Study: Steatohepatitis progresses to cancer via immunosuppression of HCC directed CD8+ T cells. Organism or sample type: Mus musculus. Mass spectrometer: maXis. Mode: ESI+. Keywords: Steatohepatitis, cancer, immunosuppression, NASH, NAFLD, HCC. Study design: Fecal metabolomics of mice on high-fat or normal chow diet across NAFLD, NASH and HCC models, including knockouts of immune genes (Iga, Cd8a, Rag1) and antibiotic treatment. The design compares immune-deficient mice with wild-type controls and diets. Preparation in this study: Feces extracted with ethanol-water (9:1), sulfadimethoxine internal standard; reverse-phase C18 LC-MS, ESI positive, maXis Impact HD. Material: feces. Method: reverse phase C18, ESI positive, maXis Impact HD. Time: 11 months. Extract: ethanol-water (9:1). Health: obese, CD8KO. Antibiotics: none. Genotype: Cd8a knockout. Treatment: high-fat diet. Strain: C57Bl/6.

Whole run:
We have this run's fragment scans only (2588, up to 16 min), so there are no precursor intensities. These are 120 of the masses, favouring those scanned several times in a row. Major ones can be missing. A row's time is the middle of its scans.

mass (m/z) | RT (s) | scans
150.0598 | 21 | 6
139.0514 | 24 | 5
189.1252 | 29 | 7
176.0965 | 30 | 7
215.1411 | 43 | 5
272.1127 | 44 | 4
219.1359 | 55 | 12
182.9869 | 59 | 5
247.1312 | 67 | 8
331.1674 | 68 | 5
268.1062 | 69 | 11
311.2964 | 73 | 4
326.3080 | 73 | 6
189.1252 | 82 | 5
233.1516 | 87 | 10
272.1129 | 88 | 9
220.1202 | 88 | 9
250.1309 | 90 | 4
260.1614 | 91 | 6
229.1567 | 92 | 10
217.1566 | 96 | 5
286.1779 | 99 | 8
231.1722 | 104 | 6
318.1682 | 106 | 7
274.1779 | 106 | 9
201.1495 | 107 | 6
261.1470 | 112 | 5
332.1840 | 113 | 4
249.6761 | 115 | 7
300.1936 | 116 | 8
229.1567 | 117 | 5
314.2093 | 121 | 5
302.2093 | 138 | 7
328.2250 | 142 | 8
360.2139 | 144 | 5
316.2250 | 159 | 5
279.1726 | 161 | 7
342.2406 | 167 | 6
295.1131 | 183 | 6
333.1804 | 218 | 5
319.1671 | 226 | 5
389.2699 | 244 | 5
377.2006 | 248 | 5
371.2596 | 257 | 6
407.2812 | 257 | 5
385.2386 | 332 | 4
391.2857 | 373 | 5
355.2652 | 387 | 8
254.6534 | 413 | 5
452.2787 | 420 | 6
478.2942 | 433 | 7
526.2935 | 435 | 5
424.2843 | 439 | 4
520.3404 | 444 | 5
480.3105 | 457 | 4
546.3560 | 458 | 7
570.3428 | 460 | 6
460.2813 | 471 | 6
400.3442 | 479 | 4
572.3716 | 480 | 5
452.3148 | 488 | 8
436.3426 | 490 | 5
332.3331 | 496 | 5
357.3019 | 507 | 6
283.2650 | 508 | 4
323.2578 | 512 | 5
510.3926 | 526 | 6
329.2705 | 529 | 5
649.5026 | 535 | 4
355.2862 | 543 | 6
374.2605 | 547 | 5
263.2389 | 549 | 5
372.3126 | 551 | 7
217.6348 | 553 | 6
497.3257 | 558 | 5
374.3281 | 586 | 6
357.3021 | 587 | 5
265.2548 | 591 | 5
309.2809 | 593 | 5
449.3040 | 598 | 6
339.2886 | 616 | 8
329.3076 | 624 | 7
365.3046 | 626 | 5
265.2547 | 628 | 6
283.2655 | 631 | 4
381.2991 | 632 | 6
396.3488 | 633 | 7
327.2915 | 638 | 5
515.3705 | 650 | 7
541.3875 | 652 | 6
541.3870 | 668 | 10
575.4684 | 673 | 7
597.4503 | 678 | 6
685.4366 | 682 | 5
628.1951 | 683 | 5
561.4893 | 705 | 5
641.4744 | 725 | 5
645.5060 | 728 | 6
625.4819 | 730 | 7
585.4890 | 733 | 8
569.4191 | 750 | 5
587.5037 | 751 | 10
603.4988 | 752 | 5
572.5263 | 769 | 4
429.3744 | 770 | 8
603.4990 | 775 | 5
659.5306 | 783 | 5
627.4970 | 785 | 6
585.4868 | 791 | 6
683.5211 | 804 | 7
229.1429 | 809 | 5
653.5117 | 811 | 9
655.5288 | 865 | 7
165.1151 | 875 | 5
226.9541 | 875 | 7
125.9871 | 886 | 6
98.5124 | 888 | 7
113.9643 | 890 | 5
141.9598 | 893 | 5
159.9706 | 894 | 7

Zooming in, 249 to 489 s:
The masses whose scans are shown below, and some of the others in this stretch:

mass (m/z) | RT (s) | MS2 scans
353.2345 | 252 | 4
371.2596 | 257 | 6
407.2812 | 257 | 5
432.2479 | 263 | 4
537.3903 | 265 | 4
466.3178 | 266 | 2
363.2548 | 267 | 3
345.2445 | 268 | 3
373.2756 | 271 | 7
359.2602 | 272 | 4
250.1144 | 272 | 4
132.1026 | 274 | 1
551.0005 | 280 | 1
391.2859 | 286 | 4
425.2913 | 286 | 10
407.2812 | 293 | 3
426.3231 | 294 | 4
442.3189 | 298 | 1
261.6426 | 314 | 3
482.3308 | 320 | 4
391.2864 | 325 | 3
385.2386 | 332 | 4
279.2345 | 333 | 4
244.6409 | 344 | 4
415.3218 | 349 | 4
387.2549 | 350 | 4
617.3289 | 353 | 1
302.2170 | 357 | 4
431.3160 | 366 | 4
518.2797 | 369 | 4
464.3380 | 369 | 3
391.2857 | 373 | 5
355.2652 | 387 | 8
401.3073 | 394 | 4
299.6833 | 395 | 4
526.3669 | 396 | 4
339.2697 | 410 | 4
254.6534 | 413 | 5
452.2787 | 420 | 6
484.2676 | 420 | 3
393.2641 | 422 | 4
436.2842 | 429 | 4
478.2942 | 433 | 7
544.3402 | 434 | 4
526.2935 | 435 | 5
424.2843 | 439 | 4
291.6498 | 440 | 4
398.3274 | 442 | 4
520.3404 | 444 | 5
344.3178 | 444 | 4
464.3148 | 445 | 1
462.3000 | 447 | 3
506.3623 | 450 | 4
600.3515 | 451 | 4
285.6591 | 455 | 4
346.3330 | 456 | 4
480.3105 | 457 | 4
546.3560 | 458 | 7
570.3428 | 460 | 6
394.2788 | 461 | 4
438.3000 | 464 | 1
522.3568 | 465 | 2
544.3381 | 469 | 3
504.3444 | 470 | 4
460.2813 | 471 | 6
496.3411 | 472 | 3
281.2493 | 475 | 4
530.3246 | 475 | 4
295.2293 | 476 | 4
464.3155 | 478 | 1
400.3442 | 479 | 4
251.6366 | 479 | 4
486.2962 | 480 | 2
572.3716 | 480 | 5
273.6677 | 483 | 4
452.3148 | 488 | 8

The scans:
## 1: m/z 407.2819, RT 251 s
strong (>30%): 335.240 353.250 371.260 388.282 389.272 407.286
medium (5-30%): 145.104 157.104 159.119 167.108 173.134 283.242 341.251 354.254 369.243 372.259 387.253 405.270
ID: Composition C24H39O5+; not identified further. (p = 0.99).
Assigned peaks:
- 145.104 = C11H13+
- 157.104 = C12H13+
- 159.119 = C12H15+
- 167.108 = C10H15O2+
- 173.134 = C13H17+
- 283.242 = C21H31+
- 335.240 = C24H31O+
- 341.251 = C23H33O2+
- 353.250 = C24H33O2+ (loss of 3 H2O)
- 371.260 = C24H35O3+ (loss of 2 H2O)
- 389.272 = C24H37O4+ (loss of H2O)

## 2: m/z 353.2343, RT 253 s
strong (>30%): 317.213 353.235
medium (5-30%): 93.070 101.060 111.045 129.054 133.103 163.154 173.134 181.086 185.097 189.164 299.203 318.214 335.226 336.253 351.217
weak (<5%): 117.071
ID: Composition C20H33O5+; not identified further. (p = 1.00).
Assigned peaks:
- 93.070 = C7H9+
- 101.060 = C5H9O2+
- 111.045 = C6H7O2+
- 117.071 = C9H9+
- 129.054 = C6H9O3+
- 133.103 = C10H13+
- 173.134 = C13H17+
- 181.086 = C10H13O3+
- 185.097 = C13H13O+
- 189.164 = C14H21+
- 299.203 = C20H27O2+ (loss of 3 H2O)
- 317.213 = C20H29O3+ (loss of 2 H2O)
- 335.226 = C20H31O4+ (loss of H2O)
- 353.235 = C20H33O5+ (precursor)

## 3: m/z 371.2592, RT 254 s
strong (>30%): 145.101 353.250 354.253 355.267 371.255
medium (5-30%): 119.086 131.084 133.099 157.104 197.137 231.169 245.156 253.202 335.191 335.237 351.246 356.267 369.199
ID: Composition C24H35O3+; not identified further. Possibly formed in the source. (p = 0.96).
Assigned peaks:
- 119.086 = C9H11+
- 131.084 = C10H11+
- 145.101 = C11H13+
- 245.156 = C16H21O2+
- 335.237 = C24H31O+ (loss of 2 H2O)
- 353.250 = C24H33O2+ (loss of H2O)
- 371.255 = C24H35O3+ (precursor)

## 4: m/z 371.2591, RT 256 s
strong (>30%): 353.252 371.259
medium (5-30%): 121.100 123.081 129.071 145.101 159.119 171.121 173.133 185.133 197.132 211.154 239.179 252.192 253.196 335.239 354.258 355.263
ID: Composition C24H35O3+; not identified further. Possibly formed in the source. (p = 0.99).
Assigned peaks:
- 121.100 = C9H13+
- 123.081 = C8H11O+
- 129.071 = C10H9+
- 145.101 = C11H13+
- 159.119 = C12H15+
- 173.133 = C13H17+
- 185.133 = C14H17+
- 197.132 = C15H17+
- 239.179 = C18H23+
- 253.196 = C19H25+
- 335.239 = C24H31O+ (loss of 2 H2O)
- 353.252 = C24H33O2+ (loss of H2O)
- 371.259 = C24H35O3+ (precursor)

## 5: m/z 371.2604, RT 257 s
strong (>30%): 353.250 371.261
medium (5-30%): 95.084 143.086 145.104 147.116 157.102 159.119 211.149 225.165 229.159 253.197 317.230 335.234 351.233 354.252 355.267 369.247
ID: Composition C24H35O3+; not identified further. (p = 0.99). Likely class: Steroids and steroid derivatives. Possibly formed in the source.
Assigned peaks:
- 95.084 = C7H11+
- 143.086 = C11H11+
- 145.104 = C11H13+
- 147.116 = C11H15+
- 157.102 = C12H13+
- 159.119 = C12H15+
- 211.149 = C16H19+
- 225.165 = C17H21+
- 229.159 = C16H21O+
- 253.197 = C19H25+
- 317.230 = C24H29+ (loss of 3 H2O)
- 353.250 = C24H33O2+ (loss of H2O)
- 371.261 = C24H35O3+ (precursor)

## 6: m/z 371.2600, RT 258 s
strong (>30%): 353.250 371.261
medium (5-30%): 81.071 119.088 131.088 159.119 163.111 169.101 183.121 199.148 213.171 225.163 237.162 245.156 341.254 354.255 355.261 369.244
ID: Composition C24H35O3+; not identified further. Possibly formed in the source. (p = 0.97).
Assigned peaks:
- 81.071 = C6H9+
- 119.088 = C9H11+
- 131.088 = C10H11+
- 159.119 = C12H15+
- 163.111 = C11H15O+
- 169.101 = C13H13+
- 199.148 = C15H19+
- 225.163 = C17H21+
- 237.162 = C18H21+
- 245.156 = C16H21O2+
- 353.250 = C24H33O2+ (loss of H2O)
- 371.261 = C24H35O3+ (precursor)

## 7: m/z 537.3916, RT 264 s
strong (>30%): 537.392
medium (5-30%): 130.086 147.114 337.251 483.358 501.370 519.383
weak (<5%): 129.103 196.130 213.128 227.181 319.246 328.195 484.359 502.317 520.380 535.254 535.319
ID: C30H53N2O6+; most likely C30H52N2O6 as [M+H]+. No structure assigned. (p = 0.91). Likely class: Steroids and steroid derivatives.
Assigned peaks:
- 129.103 = C6H13N2O+
- 130.086 = C6H12NO2+
- 147.114 = C6H15N2O2+
- 213.128 = C15H17O+
- 227.181 = C17H23+
- 319.246 = C17H35O5+
- 337.251 = C19H33N2O3+
- 483.358 = C30H47N2O3+ (loss of 3 H2O)
- 501.370 = C30H49N2O4+ (loss of 2 H2O)
- 519.383 = C30H51N2O5+ (loss of H2O)
- 537.392 = C30H53N2O6+ (precursor)

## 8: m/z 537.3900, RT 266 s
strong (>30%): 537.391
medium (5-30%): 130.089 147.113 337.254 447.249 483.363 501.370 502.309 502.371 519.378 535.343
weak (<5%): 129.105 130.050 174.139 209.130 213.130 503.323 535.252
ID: Composition C30H53N2O6+; not identified further. (p = 0.97).
Candidates for C30H52N2O6 [M+H]+, with the chance of each:
- Lys-CA, CC(CCC(=O)NC(CCCCN)C(=O)O)C1CCC2C3C(O)CC4CC(O)CCC4(C)C3CC(O)C12C: 0.14
- CC(CCC(=O)C(N)(CCCCN)C(=O)O)C1CCC2C3C(O)CC4CC(O)CCC4(C)C3CC(O)C12C: 0.06
- not listed: 0.80
Assigned peaks:
- 130.050 = C5H8NO3+
- 147.113 = C6H15N2O2+
- 209.130 = C11H17N2O2+
- 213.130 = C15H17O+
- 483.363 = C30H47N2O3+ (loss of 3 H2O)
- 501.370 = C30H49N2O4+ (loss of 2 H2O)
- 519.378 = C30H51N2O5+ (loss of H2O)
- 537.391 = C30H53N2O6+ (precursor)

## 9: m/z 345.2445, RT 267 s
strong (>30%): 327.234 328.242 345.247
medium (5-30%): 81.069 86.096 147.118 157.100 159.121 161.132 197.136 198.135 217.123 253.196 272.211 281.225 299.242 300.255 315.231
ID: The ion is best explained as C22H33O3+.
Assigned peaks:
- 81.069 = C6H9+
- 147.118 = C11H15+
- 157.100 = C12H13+
- 161.132 = C12H17+
- 217.123 = C14H17O2+
- 253.196 = C19H25+ (loss of C3H8O3)
- 281.225 = C21H29+ (loss of CH2O2 + H2O)
- 299.242 = C21H31O+ (loss of CH2O2)
- 315.231 = C21H31O2+ (loss of CH2O)
- 327.234 = C22H31O2+ (loss of H2O)
- 345.247 = C22H33O3+ (precursor)

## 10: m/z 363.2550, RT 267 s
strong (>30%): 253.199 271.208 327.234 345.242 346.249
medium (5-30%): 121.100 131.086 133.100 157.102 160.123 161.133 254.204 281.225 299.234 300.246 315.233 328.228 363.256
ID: Composition C22H35O4+; not identified further. (p = 0.97).
Assigned peaks:
- 121.100 = C9H13+
- 131.086 = C10H11+
- 133.100 = C10H13+
- 157.102 = C12H13+
- 161.133 = C12H17+
- 253.199 = C19H25+
- 271.208 = C19H27O+ (loss of C3H8O3)
- 281.225 = C21H29+
- 315.233 = C21H31O2+ (loss of CH4O2)
- 327.234 = C22H31O2+ (loss of 2 H2O)
- 345.242 = C22H33O3+ (loss of H2O)
- 363.256 = C22H35O4+ (precursor)

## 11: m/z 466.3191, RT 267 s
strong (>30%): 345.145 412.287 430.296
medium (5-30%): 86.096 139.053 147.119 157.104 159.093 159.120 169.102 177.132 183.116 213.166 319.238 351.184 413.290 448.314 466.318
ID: Composition C26H44NO6+; not identified further. (p = 0.93).
Candidates for C26H43NO6 [M+H]+, with the chance of each:
- glycohyocholic acid, CC(CCC(=O)NCC(=O)O)C1CCC2C3C(O)C(O)C4CC(O)CCC4(C)C3CCC12C: 0.04
- CC(CCC(=O)NCC(=O)O)C1CCC2C3CC(O)C4C(O)CCCC4(C)C3CC(O)C12C: 0.04
- CC(CCC(=O)NCC(=O)O)C1CCC2C3CC(O)C4CC(O)CCC4(C)C3CC(O)C12C: 0.04
- not listed: 0.88
Assigned peaks:
- 86.096 = C5H12N+
- 139.053 = C11H7+
- 147.119 = C11H15+
- 169.102 = C13H13+
- 183.116 = C14H15+
- 213.166 = C16H21+
- 351.184 = C19H27O6+
- 412.287 = C26H38NO3+ (loss of 3 H2O)
- 430.296 = C26H40NO4+ (loss of 2 H2O)
- 466.318 = C26H44NO6+ (precursor)

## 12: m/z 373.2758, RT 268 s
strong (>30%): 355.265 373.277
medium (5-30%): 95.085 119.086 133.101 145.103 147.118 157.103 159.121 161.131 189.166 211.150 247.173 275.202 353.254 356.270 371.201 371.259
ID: C24H37O3+; most likely C24H40O5 as [M+H-2H2O]+. No structure assigned. (p = 0.82).
Assigned peaks:
- 95.085 = C7H11+
- 119.086 = C9H11+
- 133.101 = C10H13+
- 145.103 = C11H13+
- 147.118 = C11H15+
- 157.103 = C12H13+
- 189.166 = C14H21+
- 211.150 = C16H19+
- 247.173 = C16H23O2+
- 275.202 = C18H27O2+ (loss of C6H10O)
- 355.265 = C24H35O2+ (loss of H2O)
- 373.277 = C24H37O3+ (precursor)

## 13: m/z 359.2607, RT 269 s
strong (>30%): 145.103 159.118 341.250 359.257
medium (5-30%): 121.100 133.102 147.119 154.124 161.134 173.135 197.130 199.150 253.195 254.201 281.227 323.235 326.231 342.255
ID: Composition C23H35O3+; not identified further. (p = 0.98).
Assigned peaks:
- 121.100 = C9H13+
- 133.102 = C10H13+
- 145.103 = C11H13+
- 147.119 = C11H15+
- 159.118 = C12H15+
- 161.134 = C12H17+
- 173.135 = C13H17+
- 199.150 = C15H19+
- 253.195 = C19H25+
- 281.227 = C21H29+ (loss of C2H6O3)
- 323.235 = C23H31O+ (loss of 2 H2O)
- 341.250 = C23H33O2+ (loss of H2O)
- 359.257 = C23H35O3+ (precursor)

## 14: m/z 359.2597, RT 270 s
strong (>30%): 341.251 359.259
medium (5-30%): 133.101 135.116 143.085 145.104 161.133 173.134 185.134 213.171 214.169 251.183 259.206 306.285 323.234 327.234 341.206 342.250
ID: Composition C23H35O3+; not identified further. (p = 0.91).
Assigned peaks:
- 133.101 = C10H13+
- 135.116 = C10H15+
- 143.085 = C11H11+
- 161.133 = C12H17+
- 173.134 = C13H17+
- 185.134 = C14H17+
- 259.206 = C18H27O+
- 327.234 = C22H31O2+ (loss of CH4O)
- 341.251 = C23H33O2+ (loss of H2O)
- 359.259 = C23H35O3+ (precursor)

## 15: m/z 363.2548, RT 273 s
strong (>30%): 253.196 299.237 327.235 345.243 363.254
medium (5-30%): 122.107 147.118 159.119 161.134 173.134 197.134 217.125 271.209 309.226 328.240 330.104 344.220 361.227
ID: Composition C22H35O4+; not identified further. (p = 0.98).
Assigned peaks:
- 147.118 = C11H15+
- 159.119 = C12H15+
- 161.134 = C12H17+
- 173.134 = C13H17+
- 197.134 = C15H17+
- 217.125 = C14H17O2+
- 253.196 = C19H25+
- 271.209 = C19H27O+ (loss of C3H8O3)
- 299.237 = C21H31O+ (loss of CH2O2 + H2O)
- 309.226 = C22H29O+ (loss of 3 H2O)
- 327.235 = C22H31O2+ (loss of 2 H2O)
- 345.243 = C22H33O3+ (loss of H2O)
- 363.254 = C22H35O4+ (precursor)

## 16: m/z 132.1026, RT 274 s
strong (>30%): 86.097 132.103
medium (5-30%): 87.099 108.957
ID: C6H14NO2+; most likely C6H13NO2 as [M+H]+. No structure assigned. (p = 0.93).
Candidates for C6H13NO2 [M+H]+, with the chance of each:
- Isoleucine, CCC(C)C(N)C(=O)O: 0.27
- Leucine, CC(C)CC(N)C(=O)O: 0.05
- not listed: 0.68
Assigned peaks:
- 86.097 = C5H12N+ (loss of CH2O2)
- 132.103 = C6H14NO2+ (precursor)

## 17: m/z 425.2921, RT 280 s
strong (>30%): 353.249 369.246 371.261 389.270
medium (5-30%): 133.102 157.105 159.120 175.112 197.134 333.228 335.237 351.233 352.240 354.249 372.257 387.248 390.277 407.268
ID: C24H41O6+; most likely C24H40O6 as [M+H]+. No structure assigned. (p = 0.93). Likely class: Steroids and steroid derivatives.
Assigned peaks:
- 133.102 = C10H13+
- 175.112 = C12H15O+
- 197.134 = C15H17+
- 333.228 = C17H33O6+ (loss of C7H8)
- 335.237 = C24H31O+
- 353.249 = C24H33O2+
- 371.261 = C24H35O3+ (loss of 3 H2O)
- 389.270 = C24H37O4+ (loss of 2 H2O)

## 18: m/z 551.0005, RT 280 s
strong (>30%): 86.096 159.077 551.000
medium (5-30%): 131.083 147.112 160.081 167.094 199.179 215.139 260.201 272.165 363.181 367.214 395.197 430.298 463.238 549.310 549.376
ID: Fragments with one fitting formula: 147.112 C6H15N2O2+, 86.096 C5H12N+. Commonly read as 86.096 (leucine or isoleucine immonium), though other structures fit.

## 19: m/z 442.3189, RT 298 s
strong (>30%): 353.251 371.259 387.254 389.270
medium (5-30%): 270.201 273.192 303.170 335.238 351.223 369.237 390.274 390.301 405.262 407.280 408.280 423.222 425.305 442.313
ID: Tentative composition C24H44NO6+. (p = 0.57).
Assigned peaks:
- 353.251 = C24H33O2+
- 371.259 = C24H35O3+
- 389.270 = C24H37O4+ (loss of 2 H2O + NH3)
- 407.280 = C24H39O5+ (loss of H2O + NH3)
- 408.280 = C23H38NO5+
- 442.313 = C24H44NO6+ (precursor)

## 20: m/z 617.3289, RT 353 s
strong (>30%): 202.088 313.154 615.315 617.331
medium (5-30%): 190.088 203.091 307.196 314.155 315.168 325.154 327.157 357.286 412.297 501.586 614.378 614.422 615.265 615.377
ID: Tentative composition C33H44N4NaO6+. What was isolated is the M+2 isotope of that ion. (p = 0.63)

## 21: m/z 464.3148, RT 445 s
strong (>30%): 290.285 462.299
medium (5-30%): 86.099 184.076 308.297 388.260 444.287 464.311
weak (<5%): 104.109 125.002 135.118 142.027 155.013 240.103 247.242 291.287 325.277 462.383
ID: Composition C23H47NO6P+; not identified further.

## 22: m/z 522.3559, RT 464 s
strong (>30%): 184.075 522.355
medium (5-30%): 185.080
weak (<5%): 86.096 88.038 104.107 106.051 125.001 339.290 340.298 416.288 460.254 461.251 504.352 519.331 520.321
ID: Lipid: LPC 18:1 (C26H52NO7P, [M+H]+). Double-bond position and branching are not determined.

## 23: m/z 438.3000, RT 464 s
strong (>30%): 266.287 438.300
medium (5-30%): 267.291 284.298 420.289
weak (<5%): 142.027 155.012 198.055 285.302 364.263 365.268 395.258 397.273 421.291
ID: Tentative: LPE O-16:1 (C21H44NO6P, [M+H]+). The chain is known only by its carbons and double bonds.
Assigned peaks:
- 142.027 = C2H9NO4P+
- 266.287 = C18H36N+
- 284.298 = C18H38NO+
- 420.289 = C21H43NO5P+ (loss of H2O)
- 438.300 = C21H45NO6P+ (precursor)

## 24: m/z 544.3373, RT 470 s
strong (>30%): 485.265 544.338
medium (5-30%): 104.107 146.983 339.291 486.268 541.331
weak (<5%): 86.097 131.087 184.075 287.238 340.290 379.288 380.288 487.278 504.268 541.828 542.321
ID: Appears at about the same time as scan 22, and together they fit one molecule, C26H52NO7P, as [M+H]+ there and [M+Na]+ here. C26H52NO7P, [M+Na]+: LPC 18:1 or an isomer (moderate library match). The chain is known only by its carbons and double bonds.
Assigned peaks:
- 86.097 = C5H12N+
- 104.107 = C5H14NO+
- 485.265 = C23H43NaO7P+ (loss of C3H9N)
- 544.338 = C26H52NNaO7P+ (precursor)

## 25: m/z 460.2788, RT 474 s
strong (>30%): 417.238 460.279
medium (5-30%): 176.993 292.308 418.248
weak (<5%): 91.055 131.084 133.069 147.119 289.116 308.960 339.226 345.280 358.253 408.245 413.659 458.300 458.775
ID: A weak lead: LPE O-16:1, C21H44NO6P, [M+Na]+. This scan alone may not settle the call. (p = 0.54).
Assigned peaks:
- 91.055 = C7H7+
- 147.119 = C11H15+
- 176.993 = C3H7NaO5P+
- 289.116 = C11H23NaO5P+
- 417.238 = C19H39NaO6P+ (loss of C2H5N)
- 460.279 = C21H44NNaO6P+ (precursor)

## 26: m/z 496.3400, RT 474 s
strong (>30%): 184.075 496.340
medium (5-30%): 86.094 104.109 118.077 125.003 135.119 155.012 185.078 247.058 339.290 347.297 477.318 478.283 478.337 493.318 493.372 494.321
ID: [M+H]+ of LPC 16:0, C24H50NO7P (rule-based lipid annotation).
Assigned peaks:
- 104.109 = C5H14NO+
- 135.119 = C10H15+
- 339.290 = C21H39O3+
- 347.297 = C23H39O2+
- 478.337 = C24H49NO6P+ (loss of H2O)
- 496.340 = C24H51NO7P+ (precursor)

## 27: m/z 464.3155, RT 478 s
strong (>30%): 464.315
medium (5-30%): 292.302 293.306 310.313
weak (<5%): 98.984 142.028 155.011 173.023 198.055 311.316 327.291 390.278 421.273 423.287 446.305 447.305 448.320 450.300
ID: C23H47NO6P+; most likely C23H46NO6P as [M+H]+. No structure assigned. (p = 0.97).
Candidates for C23H46NO6P [M+H]+, with the chance of each:
- CCCCCC=CCC=CCCCCCCCCNCCOP(=O)(O)OCC(O)CO (in silico): 0.14
- not listed: 0.86
Assigned peaks:
- 292.302 = C20H38N+
- 310.313 = C20H40NO+
- 327.291 = C20H39O3+
- 390.278 = C20H41NO4P+ (loss of C3H6O2)
- 421.273 = C21H42O6P+ (loss of C2H5N)
- 423.287 = C21H44O6P+ (loss of C2H3N)
- 446.305 = C23H45NO5P+ (loss of H2O)
- 464.315 = C23H47NO6P+ (precursor)

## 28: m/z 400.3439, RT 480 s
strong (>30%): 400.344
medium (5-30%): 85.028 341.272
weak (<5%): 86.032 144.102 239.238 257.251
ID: Fragments are those of a acylcarnitine. Mass fits CAR 16:0, C23H45NO4, as [M+H]+. The spectrum gives chain length, not branching or attachment site.
Assigned peaks:
- 85.028 = C4H5O2+
- 144.102 = C7H14NO2+
- 239.238 = C16H31O+
- 341.272 = C20H37O4+ (loss of C3H9N)
- 400.344 = C23H46NO4+ (precursor)

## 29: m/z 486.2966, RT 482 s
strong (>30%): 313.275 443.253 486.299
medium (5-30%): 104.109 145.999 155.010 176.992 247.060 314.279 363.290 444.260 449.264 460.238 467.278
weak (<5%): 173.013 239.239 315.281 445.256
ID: Comes out with scan 27, and the two masses fit one molecule, C23H46NO6P, as [M+H]+ there and [M+Na]+ here. A weak lead: LPE O-18:2, C23H46NO6P, [M+Na]+. This scan alone may not settle the call. (p = 0.60).
Assigned peaks:
- 104.109 = C5H14NO+
- 176.992 = C3H7NaO5P+
- 239.239 = C16H31O+
- 313.275 = C19H37O3+
- 363.290 = C21H40NaO3+
- 443.253 = C21H41NaO6P+ (loss of C2H5N)
- 486.299 = C23H46NNaO6P+ (precursor)

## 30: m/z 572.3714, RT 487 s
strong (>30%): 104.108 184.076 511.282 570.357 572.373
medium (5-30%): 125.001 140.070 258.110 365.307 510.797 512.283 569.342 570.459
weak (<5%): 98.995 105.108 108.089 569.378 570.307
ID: Fragments are those of a lysophosphatidylcholine. Mass fits LPC 22:4, C30H54NO7P, as [M+H]+.
Assigned peaks:
- 104.108 = C5H14NO+
- 125.001 = C2H6O4P+
- 140.070 = C7H10NO2+
- 258.110 = C8H21NO6P+
- 365.307 = C23H41O3+
- 572.373 = C30H55NO7P+ (precursor)

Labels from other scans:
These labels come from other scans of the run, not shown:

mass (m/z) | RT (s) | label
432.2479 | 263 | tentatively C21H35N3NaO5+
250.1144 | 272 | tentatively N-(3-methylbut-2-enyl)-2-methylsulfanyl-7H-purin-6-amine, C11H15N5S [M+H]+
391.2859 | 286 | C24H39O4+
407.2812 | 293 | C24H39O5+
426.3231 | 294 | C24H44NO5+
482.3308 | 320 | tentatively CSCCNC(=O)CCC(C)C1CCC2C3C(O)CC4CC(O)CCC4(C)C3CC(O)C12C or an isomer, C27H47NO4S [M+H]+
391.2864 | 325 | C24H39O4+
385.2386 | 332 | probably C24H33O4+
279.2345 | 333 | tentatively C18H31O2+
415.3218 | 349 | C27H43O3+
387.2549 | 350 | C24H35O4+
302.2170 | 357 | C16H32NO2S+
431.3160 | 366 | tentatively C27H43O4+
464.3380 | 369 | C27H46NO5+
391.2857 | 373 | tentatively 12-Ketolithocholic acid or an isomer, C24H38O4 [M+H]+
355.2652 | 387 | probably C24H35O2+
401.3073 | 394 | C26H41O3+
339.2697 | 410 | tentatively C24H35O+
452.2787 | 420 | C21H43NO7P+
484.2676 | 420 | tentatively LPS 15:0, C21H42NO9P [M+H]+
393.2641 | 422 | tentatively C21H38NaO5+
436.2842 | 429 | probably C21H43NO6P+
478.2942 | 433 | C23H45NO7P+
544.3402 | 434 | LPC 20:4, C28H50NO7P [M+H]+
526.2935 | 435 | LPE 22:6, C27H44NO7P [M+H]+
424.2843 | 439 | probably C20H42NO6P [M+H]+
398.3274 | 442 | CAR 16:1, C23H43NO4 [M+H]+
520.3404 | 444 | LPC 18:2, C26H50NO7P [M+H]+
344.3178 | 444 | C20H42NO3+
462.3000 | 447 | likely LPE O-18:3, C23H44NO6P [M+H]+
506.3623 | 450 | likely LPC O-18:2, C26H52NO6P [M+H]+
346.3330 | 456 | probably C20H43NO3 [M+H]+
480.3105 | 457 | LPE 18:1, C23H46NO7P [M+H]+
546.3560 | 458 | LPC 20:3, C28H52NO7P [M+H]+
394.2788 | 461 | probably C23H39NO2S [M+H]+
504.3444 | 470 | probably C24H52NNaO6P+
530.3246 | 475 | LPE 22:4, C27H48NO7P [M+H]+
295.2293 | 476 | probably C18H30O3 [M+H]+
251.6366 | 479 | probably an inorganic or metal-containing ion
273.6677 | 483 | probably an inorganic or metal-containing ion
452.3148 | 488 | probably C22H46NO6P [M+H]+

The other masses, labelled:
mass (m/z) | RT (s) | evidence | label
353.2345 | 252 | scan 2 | C20H33O5+
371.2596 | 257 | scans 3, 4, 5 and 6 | C24H35O3+
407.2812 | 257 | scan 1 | C24H39O5+
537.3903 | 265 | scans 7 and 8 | probably C30H52N2O6 [M+H]+
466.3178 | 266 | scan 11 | C26H44NO6+
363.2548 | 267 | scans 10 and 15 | C22H35O4+
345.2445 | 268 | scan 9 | C22H33O3+
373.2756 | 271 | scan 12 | probably C24H40O5 [M+H-2H2O]+
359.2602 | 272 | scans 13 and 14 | C23H35O3+
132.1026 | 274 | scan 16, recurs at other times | probably C6H13NO2 [M+H]+ (perhaps background, or a peak's tail)
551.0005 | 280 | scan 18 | unknown
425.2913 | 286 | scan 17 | probably C24H40O6 [M+H]+
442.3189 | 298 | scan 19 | tentatively C24H44NO6+
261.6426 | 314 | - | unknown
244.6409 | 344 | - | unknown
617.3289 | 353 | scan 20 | perhaps an isotope peak of C33H44N4NaO6+
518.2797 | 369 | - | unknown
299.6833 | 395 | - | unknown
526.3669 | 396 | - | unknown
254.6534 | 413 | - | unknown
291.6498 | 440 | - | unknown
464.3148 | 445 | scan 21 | probably C23H47NO6P+
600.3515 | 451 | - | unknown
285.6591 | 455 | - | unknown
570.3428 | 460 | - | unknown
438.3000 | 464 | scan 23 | tentatively LPE O-16:1 or an isomer, C21H44NO6P [M+H]+
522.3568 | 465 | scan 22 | LPC 18:1, C26H52NO7P [M+H]+
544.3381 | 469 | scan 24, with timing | probably [M+Na]+ of the molecule that gives 522.3568 (LPC 18:1)
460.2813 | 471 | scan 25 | tentatively LPE O-16:1, C21H44NO6P [M+Na]+
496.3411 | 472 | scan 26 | LPC 16:0, C24H50NO7P [M+H]+
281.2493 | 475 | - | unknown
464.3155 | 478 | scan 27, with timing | probably [M+H]+ of the molecule that gives 486.2962 (tentatively LPE O-18:2)
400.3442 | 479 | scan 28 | CAR 16:0, C23H45NO4 [M+H]+
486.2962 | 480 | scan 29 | tentatively LPE O-18:2, C23H46NO6P [M+Na]+
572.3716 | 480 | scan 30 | LPC 22:4, C30H54NO7P [M+H]+

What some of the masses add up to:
- At 465 s, 2 masses probably come from one molecule, LPC 18:1 (C26H52NO7P): 522.3568 [M+H]+ and 544.3381 [M+Na]+.
- At 480 s, 2 masses probably come from one molecule, tentatively LPE O-18:2 (C23H46NO6P): 486.2962 [M+Na]+ and 464.3155 [M+H]+.